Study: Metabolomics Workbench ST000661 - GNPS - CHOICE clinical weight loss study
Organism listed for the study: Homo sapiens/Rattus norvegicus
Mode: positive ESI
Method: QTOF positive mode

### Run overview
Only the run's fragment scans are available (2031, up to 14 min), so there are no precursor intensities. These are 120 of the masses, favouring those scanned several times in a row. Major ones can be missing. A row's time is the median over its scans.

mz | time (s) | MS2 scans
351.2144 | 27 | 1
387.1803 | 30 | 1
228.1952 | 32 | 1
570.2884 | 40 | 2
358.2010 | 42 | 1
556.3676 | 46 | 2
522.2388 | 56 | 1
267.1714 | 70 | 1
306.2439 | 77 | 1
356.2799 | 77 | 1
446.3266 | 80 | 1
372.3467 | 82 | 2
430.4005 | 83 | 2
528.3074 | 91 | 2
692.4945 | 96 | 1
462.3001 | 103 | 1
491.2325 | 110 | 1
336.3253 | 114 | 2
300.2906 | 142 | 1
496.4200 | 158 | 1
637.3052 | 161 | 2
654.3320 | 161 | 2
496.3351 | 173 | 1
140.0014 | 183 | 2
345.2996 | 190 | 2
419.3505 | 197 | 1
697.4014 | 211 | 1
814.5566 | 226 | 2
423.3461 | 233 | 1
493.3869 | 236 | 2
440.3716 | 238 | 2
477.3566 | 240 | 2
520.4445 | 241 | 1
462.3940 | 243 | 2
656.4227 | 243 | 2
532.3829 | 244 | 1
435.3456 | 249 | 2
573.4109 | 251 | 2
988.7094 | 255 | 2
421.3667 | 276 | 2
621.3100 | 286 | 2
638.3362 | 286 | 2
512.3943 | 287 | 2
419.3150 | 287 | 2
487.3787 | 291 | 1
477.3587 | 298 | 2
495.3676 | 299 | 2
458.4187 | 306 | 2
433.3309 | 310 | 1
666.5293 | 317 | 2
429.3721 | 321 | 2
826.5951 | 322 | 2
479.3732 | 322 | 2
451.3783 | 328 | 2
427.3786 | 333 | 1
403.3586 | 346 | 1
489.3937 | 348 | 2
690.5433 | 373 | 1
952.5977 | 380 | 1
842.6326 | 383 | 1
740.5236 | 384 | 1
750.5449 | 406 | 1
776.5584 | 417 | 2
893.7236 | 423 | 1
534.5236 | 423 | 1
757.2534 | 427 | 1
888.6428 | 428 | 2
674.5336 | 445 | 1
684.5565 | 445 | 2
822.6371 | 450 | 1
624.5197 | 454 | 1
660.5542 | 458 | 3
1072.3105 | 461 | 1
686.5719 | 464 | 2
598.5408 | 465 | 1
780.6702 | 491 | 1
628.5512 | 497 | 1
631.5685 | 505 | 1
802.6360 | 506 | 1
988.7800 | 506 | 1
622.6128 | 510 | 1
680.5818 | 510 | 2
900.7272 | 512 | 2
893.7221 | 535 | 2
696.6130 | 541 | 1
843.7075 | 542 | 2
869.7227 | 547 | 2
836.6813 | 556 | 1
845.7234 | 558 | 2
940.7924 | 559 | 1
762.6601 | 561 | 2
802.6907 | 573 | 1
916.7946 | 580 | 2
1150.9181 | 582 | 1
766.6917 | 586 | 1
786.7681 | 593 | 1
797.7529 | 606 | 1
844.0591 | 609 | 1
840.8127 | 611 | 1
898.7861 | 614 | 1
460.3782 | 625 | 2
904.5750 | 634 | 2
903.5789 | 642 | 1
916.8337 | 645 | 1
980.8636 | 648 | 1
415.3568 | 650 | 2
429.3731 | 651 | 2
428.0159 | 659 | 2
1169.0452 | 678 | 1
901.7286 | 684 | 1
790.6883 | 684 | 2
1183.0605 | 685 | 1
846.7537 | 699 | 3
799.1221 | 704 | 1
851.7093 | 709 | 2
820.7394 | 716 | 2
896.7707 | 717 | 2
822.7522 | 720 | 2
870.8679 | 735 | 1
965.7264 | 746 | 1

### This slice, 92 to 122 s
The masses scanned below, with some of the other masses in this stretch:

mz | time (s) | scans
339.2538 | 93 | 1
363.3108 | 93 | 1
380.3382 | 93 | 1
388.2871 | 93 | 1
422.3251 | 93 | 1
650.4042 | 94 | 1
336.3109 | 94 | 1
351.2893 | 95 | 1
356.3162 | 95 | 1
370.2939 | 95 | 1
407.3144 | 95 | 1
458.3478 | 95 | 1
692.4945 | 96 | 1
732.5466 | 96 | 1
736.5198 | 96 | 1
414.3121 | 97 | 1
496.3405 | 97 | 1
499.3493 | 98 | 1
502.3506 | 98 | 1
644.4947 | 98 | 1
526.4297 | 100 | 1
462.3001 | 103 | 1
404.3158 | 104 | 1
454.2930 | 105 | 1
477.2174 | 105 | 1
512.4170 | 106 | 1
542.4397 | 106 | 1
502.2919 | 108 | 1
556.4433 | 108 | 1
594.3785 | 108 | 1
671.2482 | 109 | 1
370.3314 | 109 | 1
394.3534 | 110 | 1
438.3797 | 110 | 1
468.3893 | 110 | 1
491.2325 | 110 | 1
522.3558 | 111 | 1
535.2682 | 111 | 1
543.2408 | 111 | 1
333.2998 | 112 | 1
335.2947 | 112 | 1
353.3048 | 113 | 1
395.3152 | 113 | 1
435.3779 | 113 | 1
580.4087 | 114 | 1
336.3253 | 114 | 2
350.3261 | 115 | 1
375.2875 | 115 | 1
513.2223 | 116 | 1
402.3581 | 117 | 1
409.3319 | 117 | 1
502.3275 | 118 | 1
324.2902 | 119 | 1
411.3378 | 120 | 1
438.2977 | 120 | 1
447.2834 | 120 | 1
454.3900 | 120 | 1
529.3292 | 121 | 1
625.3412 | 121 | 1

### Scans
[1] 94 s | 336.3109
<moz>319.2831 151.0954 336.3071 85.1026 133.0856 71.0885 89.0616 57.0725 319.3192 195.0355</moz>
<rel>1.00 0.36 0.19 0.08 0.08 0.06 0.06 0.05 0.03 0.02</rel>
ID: Best ion formula, uncertain: C18H42NO4+. This ion alone may not settle the call. Estimated probability 0.81.
Fragment ions:
m/z 319.2831 C18H39O4+

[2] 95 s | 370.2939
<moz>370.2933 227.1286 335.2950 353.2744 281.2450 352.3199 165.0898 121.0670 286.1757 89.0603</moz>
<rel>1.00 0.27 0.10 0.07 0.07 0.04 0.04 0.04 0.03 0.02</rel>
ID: Ion formula C21H40NO4+; adduct and structure open. A better scan would help confirm this.

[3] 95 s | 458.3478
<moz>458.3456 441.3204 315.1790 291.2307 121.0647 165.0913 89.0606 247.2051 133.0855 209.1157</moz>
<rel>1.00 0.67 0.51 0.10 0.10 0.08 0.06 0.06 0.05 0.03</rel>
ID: Ion C25H48NO6+, likely [M+NH4]+ of C25H44O6; structure open. Estimated probability 0.99.
Fragment ions:
m/z 458.3456 precursor
m/z 441.3204 C25H45O6+
m/z 315.1790 C16H27O6+
m/z 247.2051 C17H27O+
m/z 165.0913 C10H13O2+
m/z 121.0647 C8H9O+
Structure candidates for C25H44O6 [M+NH4]+, most likely first:
CCCCCCC(C)(C)c1ccc(OCCOCCOCCOCCOCCO)cc1: 50%
CCCCCCCCCc1ccc(OCCOCCOCCOCCOCCO)cc1: 6%
CCC(C)CCC(CC)c1ccc(OCCOCCOCCOCCOCCO)cc1: 4%
CCCCCC(C)(CC)c1ccc(OCCOCCOCCOCCOCCO)cc1: 4%
not listed: 36%

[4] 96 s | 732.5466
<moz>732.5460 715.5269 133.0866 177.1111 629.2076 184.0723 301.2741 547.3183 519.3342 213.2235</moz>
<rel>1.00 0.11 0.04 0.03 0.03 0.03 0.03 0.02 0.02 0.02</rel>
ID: Best ion formula, uncertain: C36H78NO13+.

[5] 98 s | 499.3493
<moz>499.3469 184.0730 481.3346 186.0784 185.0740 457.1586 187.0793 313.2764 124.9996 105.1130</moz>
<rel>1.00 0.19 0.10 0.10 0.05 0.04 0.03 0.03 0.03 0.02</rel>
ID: Fragments with one fitting formula: 105.1130 C3H13N4+.

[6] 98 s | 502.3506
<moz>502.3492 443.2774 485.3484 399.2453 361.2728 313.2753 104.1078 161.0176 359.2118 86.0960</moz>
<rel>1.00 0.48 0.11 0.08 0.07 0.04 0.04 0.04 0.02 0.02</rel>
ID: Losses from the precursor: C3H9N to 443.2774. Fragments with one fitting formula: 104.1078 C5H14NO+.

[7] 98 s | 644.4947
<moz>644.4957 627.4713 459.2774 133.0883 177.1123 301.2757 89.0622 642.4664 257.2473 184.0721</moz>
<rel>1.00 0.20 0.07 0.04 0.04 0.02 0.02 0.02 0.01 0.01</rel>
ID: [M+NH4]+ of C32H66O11; a weak lead is CCCCCCCCCCCCOCCOCCOCCOCCOCCOCCOCCOCCOCCOCCO or something close to it. Estimated probability 0.53. Likely class: Organooxygen compounds.
Fragment ions:
m/z 644.4957 precursor
m/z 627.4713 C32H67O11+
m/z 301.2757 C18H37O3+
m/z 257.2473 C16H33O2+
m/z 177.1123 C8H17O4+

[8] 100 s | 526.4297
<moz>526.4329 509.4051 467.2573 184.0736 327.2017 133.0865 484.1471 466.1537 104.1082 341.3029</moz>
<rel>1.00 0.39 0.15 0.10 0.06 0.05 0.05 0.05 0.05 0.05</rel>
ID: Losses from the precursor: NH3 to 509.4051. Fragments with one fitting formula: 133.0865 C6H13O3+.

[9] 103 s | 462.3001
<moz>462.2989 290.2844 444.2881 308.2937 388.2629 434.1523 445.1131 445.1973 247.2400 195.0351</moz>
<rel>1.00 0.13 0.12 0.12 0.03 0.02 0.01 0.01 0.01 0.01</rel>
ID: Tentative formulas, best first: C23H45NO6P+ 0.55. The first would be C23H44NO6P as [M+H]+. Under C23H45NO6P+: assigned product ions: 444.2881 C23H43NO5P+, 388.2629 C20H39NO4P+, 308.2937 C20H38NO+, 290.2844 C20H36N+.

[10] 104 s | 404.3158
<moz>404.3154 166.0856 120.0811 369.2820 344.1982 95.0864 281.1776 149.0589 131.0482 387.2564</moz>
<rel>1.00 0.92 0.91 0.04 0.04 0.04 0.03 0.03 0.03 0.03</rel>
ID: Neutral formula C25H41NO3 ([M+H]+); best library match Phe-C16:0, SMILES CCCCCCCCCCCCCCCC(=O)NC(Cc1ccccc1)C(=O)O. The spectrum does not separate it from FA 16:0 amide of phenylalanine.
Fragment ions:
m/z 404.3154 precursor
m/z 166.0856 C9H12NO2+
m/z 149.0589 C9H9O2+
m/z 120.0811 C8H10N+
m/z 95.0864 C7H11+

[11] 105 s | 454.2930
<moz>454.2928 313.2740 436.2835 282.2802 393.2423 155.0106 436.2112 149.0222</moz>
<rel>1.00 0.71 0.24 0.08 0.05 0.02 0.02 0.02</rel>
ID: lysophosphatidylethanolamine; LPE 16:0; C21H44NO7P; [M+H]+.
Fragment ions:
m/z 454.2928 precursor
m/z 436.2835 C21H43NO6P+
m/z 393.2423 C19H38O6P+
m/z 313.2740 C19H37O3+
m/z 282.2802 C18H36NO+

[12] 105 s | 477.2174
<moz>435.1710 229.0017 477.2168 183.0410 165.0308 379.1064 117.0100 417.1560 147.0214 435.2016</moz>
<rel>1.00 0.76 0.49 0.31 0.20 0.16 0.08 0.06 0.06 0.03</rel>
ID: Best ion formula, uncertain: C22H39O7P2+. Estimated probability 0.74.
Fragment ions:
m/z 477.2168 precursor
m/z 435.1710 C19H33O7P2+
m/z 379.1064 C15H25O7P2+
m/z 229.0017 C5H11O6P2+
m/z 165.0308 C5H10O4P+
m/z 147.0214 C5H8O3P+

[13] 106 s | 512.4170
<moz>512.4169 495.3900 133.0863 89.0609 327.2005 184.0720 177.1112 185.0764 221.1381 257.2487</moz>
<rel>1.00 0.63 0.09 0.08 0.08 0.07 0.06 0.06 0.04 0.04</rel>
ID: [M+NH4]+ of C26H54O8; a weak lead is Dodecylheptaglycol, CCCCCCCCCCCCOCCOCCOCCOCCOCCOCCOCCO or something close to it. A better scan would help confirm this. Estimated probability 0.54.
Fragment ions:
m/z 512.4169 precursor
m/z 495.3900 C26H55O8+
m/z 327.2005 C14H31O8+
m/z 257.2487 C16H33O2+
m/z 221.1381 C10H21O5+
m/z 133.0863 C6H13O3+

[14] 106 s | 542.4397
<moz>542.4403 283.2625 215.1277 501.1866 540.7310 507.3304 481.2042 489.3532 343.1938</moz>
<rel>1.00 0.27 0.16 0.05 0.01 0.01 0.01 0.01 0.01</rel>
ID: Tentative formulas, best first: C31H60NO6+ 0.44.

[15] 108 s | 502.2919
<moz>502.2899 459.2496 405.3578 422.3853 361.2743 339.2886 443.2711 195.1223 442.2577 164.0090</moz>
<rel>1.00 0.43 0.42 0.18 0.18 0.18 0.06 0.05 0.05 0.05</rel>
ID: Ion C23H46NNaO7P+, likely [M+Na]+ of C23H46NO7P; structure open. Estimated probability 0.93. Likely class: Glycerophospholipids.
Fragment ions:
m/z 502.2899 precursor
m/z 459.2496 C21H41NaO7P+
m/z 164.0090 C2H8NNaO4P+

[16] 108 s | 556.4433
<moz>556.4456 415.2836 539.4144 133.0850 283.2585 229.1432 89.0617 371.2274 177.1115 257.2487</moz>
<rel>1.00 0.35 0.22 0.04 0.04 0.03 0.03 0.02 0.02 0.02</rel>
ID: Ion formula C28H62NO9+; adduct and structure open. A better scan would help confirm this.

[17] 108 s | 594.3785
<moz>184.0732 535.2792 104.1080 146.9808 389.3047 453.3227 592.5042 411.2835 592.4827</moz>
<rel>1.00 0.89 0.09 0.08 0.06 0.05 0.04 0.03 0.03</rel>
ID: Ion formula C29H57NO9P+; adduct and structure open. Estimated probability 0.99. Likely class: Glycerophospholipids.
Fragment ions:
m/z 453.3227 C26H45O6+
m/z 184.0732 C5H15NO4P+
m/z 104.1080 C5H14NO+

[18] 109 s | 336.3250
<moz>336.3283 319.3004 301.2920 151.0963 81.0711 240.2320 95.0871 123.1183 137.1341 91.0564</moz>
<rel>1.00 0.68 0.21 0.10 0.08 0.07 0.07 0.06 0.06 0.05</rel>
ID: Best ion formula, uncertain: C22H42NO+. Estimated probability 0.78.
Fragment ions:
m/z 336.3283 precursor
m/z 319.3004 C22H39O+
m/z 240.2320 C15H30NO+

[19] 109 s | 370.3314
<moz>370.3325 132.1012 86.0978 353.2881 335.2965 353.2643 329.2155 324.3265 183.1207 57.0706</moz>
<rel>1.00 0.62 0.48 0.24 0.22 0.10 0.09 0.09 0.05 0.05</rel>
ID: Ion C22H44NO3+, likely [M+H]+ of C22H43NO3; structure open. Estimated probability 0.92. Likely class: Carboxylic acids and derivatives. A better scan would help confirm this.
Fragment ions:
m/z 370.3325 precursor
m/z 335.2965 C22H39O2+
m/z 324.3265 C21H42NO+
m/z 132.1012 C6H14NO2+
m/z 57.0706 C4H9+
Structure candidates for C22H43NO3 [M+H]+, most likely first:
Leu-C16:0, CCCCCCCCCCCCCCCC(=O)NC(CC(C)C)C(=O)O: 23%
N-Palmitoyl isoleucine, CCCCCCCCCCCCCCCC(=O)NC(C(=O)O)C(C)CC: 5%
not listed: 72%

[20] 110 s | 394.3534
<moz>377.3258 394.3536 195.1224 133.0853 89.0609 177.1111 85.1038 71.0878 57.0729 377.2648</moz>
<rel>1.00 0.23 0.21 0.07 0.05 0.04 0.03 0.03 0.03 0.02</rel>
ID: Ion C21H48NO5+, likely [M+NH4]+ of C21H44O5; structure open. Estimated probability 0.92. Likely class: Organooxygen compounds.
Fragment ions:
m/z 394.3536 precursor
m/z 377.3258 C21H45O5+
m/z 195.1224 C8H19O5+
Structure candidates for C21H44O5 [M+NH4]+, most likely first:
2-[2-[2-(2-tridecoxyethoxy)ethoxy]ethoxy]ethanol, CCCCCCCCCCCCCOCCOCCOCCOCCO: 26%
2-[2-[2-[2-(11-methyldodecoxy)ethoxy]ethoxy]ethoxy]ethanol, CC(C)CCCCCCCCCCOCCOCCOCCOCCO: 3%
not listed: 71%

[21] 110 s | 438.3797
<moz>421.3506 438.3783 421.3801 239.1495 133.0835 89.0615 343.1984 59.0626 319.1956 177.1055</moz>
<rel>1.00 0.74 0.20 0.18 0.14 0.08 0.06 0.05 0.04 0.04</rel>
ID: Ion C23H52NO6+, likely [M+NH4]+ of C23H48O6; structure open. A better scan would help confirm this. Estimated probability 0.75.
Fragment ions:
m/z 438.3783 precursor
m/z 421.3506 C23H49O6+
m/z 239.1495 C10H23O6+
Structure candidates for C23H48O6 [M+NH4]+, most likely first:
2-[2-[2-[2-(2-tridecoxyethoxy)ethoxy]ethoxy]ethoxy]ethanol, CCCCCCCCCCCCCOCCOCCOCCOCCOCCO: 15%
CCCCCCCCCCCC(C)OCCOCCOCCOCCOCCO (in silico): 6%
not listed: 79%

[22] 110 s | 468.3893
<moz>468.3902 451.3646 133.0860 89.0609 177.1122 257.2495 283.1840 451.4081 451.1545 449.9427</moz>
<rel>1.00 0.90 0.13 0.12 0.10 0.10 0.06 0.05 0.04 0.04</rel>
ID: Ion C24H54NO7+, likely [M+NH4]+ of C24H50O7; structure open. Estimated probability 0.91. Likely class: Organooxygen compounds. A better scan would help confirm this.
Fragment ions:
m/z 468.3902 precursor
m/z 451.3646 C24H51O7+
Structure candidates for C24H50O7 [M+NH4]+, most likely first:
Hexaethylene glycol monododecyl ether, CCCCCCCCCCCCOCCOCCOCCOCCOCCOCCO: 47%
not listed: 53%

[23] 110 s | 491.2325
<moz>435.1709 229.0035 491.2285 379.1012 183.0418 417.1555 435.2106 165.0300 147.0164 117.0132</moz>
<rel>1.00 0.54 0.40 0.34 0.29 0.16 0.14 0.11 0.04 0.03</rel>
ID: Best ion formula, uncertain: C23H41O7P2+. Estimated probability 0.59. Likely class: Benzene and substituted derivatives.
Fragment ions:
m/z 491.2285 precursor
m/z 435.1709 C19H33O7P2+
m/z 229.0035 C5H11O6P2+

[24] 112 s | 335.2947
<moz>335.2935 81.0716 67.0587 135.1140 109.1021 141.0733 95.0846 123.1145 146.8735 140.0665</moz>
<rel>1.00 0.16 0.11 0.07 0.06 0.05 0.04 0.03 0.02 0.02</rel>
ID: Ion formula C22H39O2+; adduct and structure open. May be an in-source fragment.

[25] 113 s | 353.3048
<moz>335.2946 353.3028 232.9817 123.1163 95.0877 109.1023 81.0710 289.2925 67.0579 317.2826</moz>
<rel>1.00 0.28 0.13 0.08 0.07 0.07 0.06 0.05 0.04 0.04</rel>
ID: Best ion formula, uncertain: C22H41O3+. This ion alone may not settle the call. Estimated probability 0.83.
Fragment ions:
m/z 353.3028 precursor
m/z 335.2946 C22H39O2+
m/z 317.2826 C22H37O+
m/z 123.1163 C9H15+
m/z 109.1023 C8H13+

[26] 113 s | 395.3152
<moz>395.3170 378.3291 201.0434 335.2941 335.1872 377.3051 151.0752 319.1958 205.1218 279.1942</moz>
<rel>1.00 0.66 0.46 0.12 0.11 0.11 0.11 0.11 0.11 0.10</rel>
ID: Losses from the precursor: H2O to 377.3051, C2H4O2 to 335.2941.

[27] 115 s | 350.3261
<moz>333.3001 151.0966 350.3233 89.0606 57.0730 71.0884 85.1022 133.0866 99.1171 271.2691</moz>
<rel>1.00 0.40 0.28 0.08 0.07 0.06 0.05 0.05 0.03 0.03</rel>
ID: [M+NH4]+ of C19H40O4; a weak lead is 2-[2-(2-tridecoxyethoxy)ethoxy]ethanol, CCCCCCCCCCCCCOCCOCCOCCO or something close to it. Estimated probability 0.51.
Fragment ions:
m/z 350.3233 precursor
m/z 333.3001 C19H41O4+
m/z 151.0966 C6H15O4+
m/z 85.1022 C6H13+
Structure candidates for C19H40O4 [M+NH4]+, most likely first:
2-[2-(2-tridecoxyethoxy)ethoxy]ethanol, CCCCCCCCCCCCCOCCOCCOCCO: 35%
2-[2-[2-(11-methyldodecoxy)ethoxy]ethoxy]ethanol, CC(C)CCCCCCCCCCOCCOCCOCCO: 5%
not listed: 60%

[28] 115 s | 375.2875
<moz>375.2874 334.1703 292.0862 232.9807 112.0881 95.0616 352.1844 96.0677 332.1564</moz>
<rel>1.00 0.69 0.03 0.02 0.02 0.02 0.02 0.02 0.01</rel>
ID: Ion formula C22H40NaO3+; adduct and structure open. This ion alone may not settle the call.

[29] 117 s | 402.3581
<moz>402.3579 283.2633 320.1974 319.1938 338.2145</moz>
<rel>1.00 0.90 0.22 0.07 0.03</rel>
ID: Best ion formula, uncertain: C23H48NO4+. A better scan would help confirm this. Estimated probability 0.82.
Fragment ions:
m/z 402.3579 precursor
m/z 283.2633 C18H35O2+

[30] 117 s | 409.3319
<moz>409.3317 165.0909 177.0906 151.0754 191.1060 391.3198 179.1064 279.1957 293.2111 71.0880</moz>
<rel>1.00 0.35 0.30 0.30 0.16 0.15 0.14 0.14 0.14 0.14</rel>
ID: Best ion formula, uncertain: C25H45O4+. A better scan would help confirm this. Estimated probability 0.71.
Fragment ions:
m/z 409.3317 precursor
m/z 391.3198 C25H43O3+
m/z 293.2111 C18H29O3+
m/z 279.1957 C17H27O3+
m/z 191.1060 C12H15O2+
m/z 179.1064 C11H15O2+
m/z 177.0906 C11H13O2+
m/z 165.0909 C10H13O2+
m/z 151.0754 C9H11O2+

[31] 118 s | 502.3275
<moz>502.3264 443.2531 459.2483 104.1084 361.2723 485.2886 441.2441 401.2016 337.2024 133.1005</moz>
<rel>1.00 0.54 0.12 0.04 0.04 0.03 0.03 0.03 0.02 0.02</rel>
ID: Likely the lipid LPC O-16:1 (C24H50NO6P, [M+Na]+). Estimated probability 0.82.
Fragment ions:
m/z 502.3264 precursor
m/z 443.2531 C21H41NaO6P+

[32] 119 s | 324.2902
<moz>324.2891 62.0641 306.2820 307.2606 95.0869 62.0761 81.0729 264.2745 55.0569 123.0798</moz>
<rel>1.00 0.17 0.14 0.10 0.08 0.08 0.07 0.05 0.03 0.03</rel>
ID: Ion formula C20H38NO2+; adduct and structure open.

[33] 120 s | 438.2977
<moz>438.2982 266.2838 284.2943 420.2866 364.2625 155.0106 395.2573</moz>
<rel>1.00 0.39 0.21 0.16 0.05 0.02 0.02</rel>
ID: LPE O-16:1, C21H44NO6P, [M+H]+ (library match).
Fragment ions:
m/z 438.2982 precursor
m/z 420.2866 C21H43NO5P+
m/z 364.2625 C18H39NO4P+
m/z 284.2943 C18H38NO+
m/z 266.2838 C18H36N+
m/z 155.0106 C3H8O5P+

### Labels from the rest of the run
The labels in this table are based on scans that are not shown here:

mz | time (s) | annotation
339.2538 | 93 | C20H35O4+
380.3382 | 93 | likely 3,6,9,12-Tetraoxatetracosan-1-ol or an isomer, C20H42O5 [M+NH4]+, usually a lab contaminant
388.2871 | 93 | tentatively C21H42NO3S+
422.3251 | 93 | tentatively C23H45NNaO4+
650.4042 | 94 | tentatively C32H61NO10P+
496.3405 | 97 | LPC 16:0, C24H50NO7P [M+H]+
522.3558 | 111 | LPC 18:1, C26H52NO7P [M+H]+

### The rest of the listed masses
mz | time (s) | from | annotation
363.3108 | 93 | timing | probably [M+H]+ of the molecule that gives 380.3382 (likely 3,6,9,12-Tetraoxatetracosan-1-ol or an isomer), usually a lab contaminant
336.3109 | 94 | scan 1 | tentatively C18H42NO4+
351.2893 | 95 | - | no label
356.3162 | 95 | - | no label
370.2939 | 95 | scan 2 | probably C21H40NO4+
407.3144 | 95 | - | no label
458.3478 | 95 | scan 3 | probably C25H44O6 [M+NH4]+
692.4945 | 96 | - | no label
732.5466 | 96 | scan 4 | tentatively C36H78NO13+
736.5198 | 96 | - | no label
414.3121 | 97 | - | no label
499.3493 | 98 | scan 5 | no label
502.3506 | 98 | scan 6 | no label
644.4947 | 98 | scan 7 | tentatively CCCCCCCCCCCCOCCOCCOCCOCCOCCOCCOCCOCCOCCOCCO or an isomer, C32H66O11 [M+NH4]+, usually a lab contaminant
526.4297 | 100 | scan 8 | no label
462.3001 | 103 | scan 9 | no label
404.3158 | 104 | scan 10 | putatively Phe-C16:0 or an isomer, C25H41NO3 [M+H]+
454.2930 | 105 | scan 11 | LPE 16:0, C21H44NO7P [M+H]+
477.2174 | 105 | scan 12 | tentatively C22H39O7P2+
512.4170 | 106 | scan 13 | tentatively Dodecylheptaglycol or an isomer, C26H54O8 [M+NH4]+, usually a lab contaminant
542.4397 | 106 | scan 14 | no label
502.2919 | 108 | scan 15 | probably C23H46NO7P [M+Na]+
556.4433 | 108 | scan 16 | probably C28H62NO9+, in a PEG-type series, so probably a contaminant
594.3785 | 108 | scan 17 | C29H57NO9P+
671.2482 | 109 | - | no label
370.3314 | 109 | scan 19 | probably C22H43NO3 [M+H]+
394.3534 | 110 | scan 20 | probably C21H44O5 [M+NH4]+
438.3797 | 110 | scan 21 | probably C23H48O6 [M+NH4]+
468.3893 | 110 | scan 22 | probably C24H50O7 [M+NH4]+, in a PEG-type series, so probably a contaminant
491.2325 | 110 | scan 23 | tentatively C23H41O7P2+
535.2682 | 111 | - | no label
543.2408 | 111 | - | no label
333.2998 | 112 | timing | probably [M+H]+ of the molecule that gives 350.3261 (tentatively 2-[2-(2-tridecoxyethoxy)ethoxy]ethanol or an isomer), usually a lab contaminant
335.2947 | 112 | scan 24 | probably C22H39O2+
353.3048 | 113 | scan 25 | tentatively C22H41O3+
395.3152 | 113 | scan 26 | no label
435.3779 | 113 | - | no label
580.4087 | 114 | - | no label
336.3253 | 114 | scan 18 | tentatively C22H42NO+
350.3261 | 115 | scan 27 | tentatively 2-[2-(2-tridecoxyethoxy)ethoxy]ethanol or an isomer, C19H40O4 [M+NH4]+, usually a lab contaminant
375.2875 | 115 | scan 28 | probably C22H40NaO3+
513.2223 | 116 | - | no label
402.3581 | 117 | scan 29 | tentatively C23H48NO4+
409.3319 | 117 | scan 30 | tentatively C25H45O4+
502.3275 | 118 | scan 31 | likely LPC O-16:1, C24H50NO6P [M+Na]+
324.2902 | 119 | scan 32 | probably C20H38NO2+
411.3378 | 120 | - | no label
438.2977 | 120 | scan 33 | putatively LPE O-16:1, C21H44NO6P [M+H]+
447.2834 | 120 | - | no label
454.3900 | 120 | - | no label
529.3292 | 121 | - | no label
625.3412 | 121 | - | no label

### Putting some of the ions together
- At 93 s, 2 masses probably come from one molecule, likely 3,6,9,12-Tetraoxatetracosan-1-ol or an isomer (C20H42O5), usually a lab contaminant: 380.3382 [M+NH4]+ and 363.3108 [M+H]+.
- At 115 s, 2 masses probably come from one molecule, tentatively 2-[2-(2-tridecoxyethoxy)ethoxy]ethanol or an isomer (C19H40O4), usually a lab contaminant: 350.3261 [M+NH4]+ and 333.2998 [M+H]+.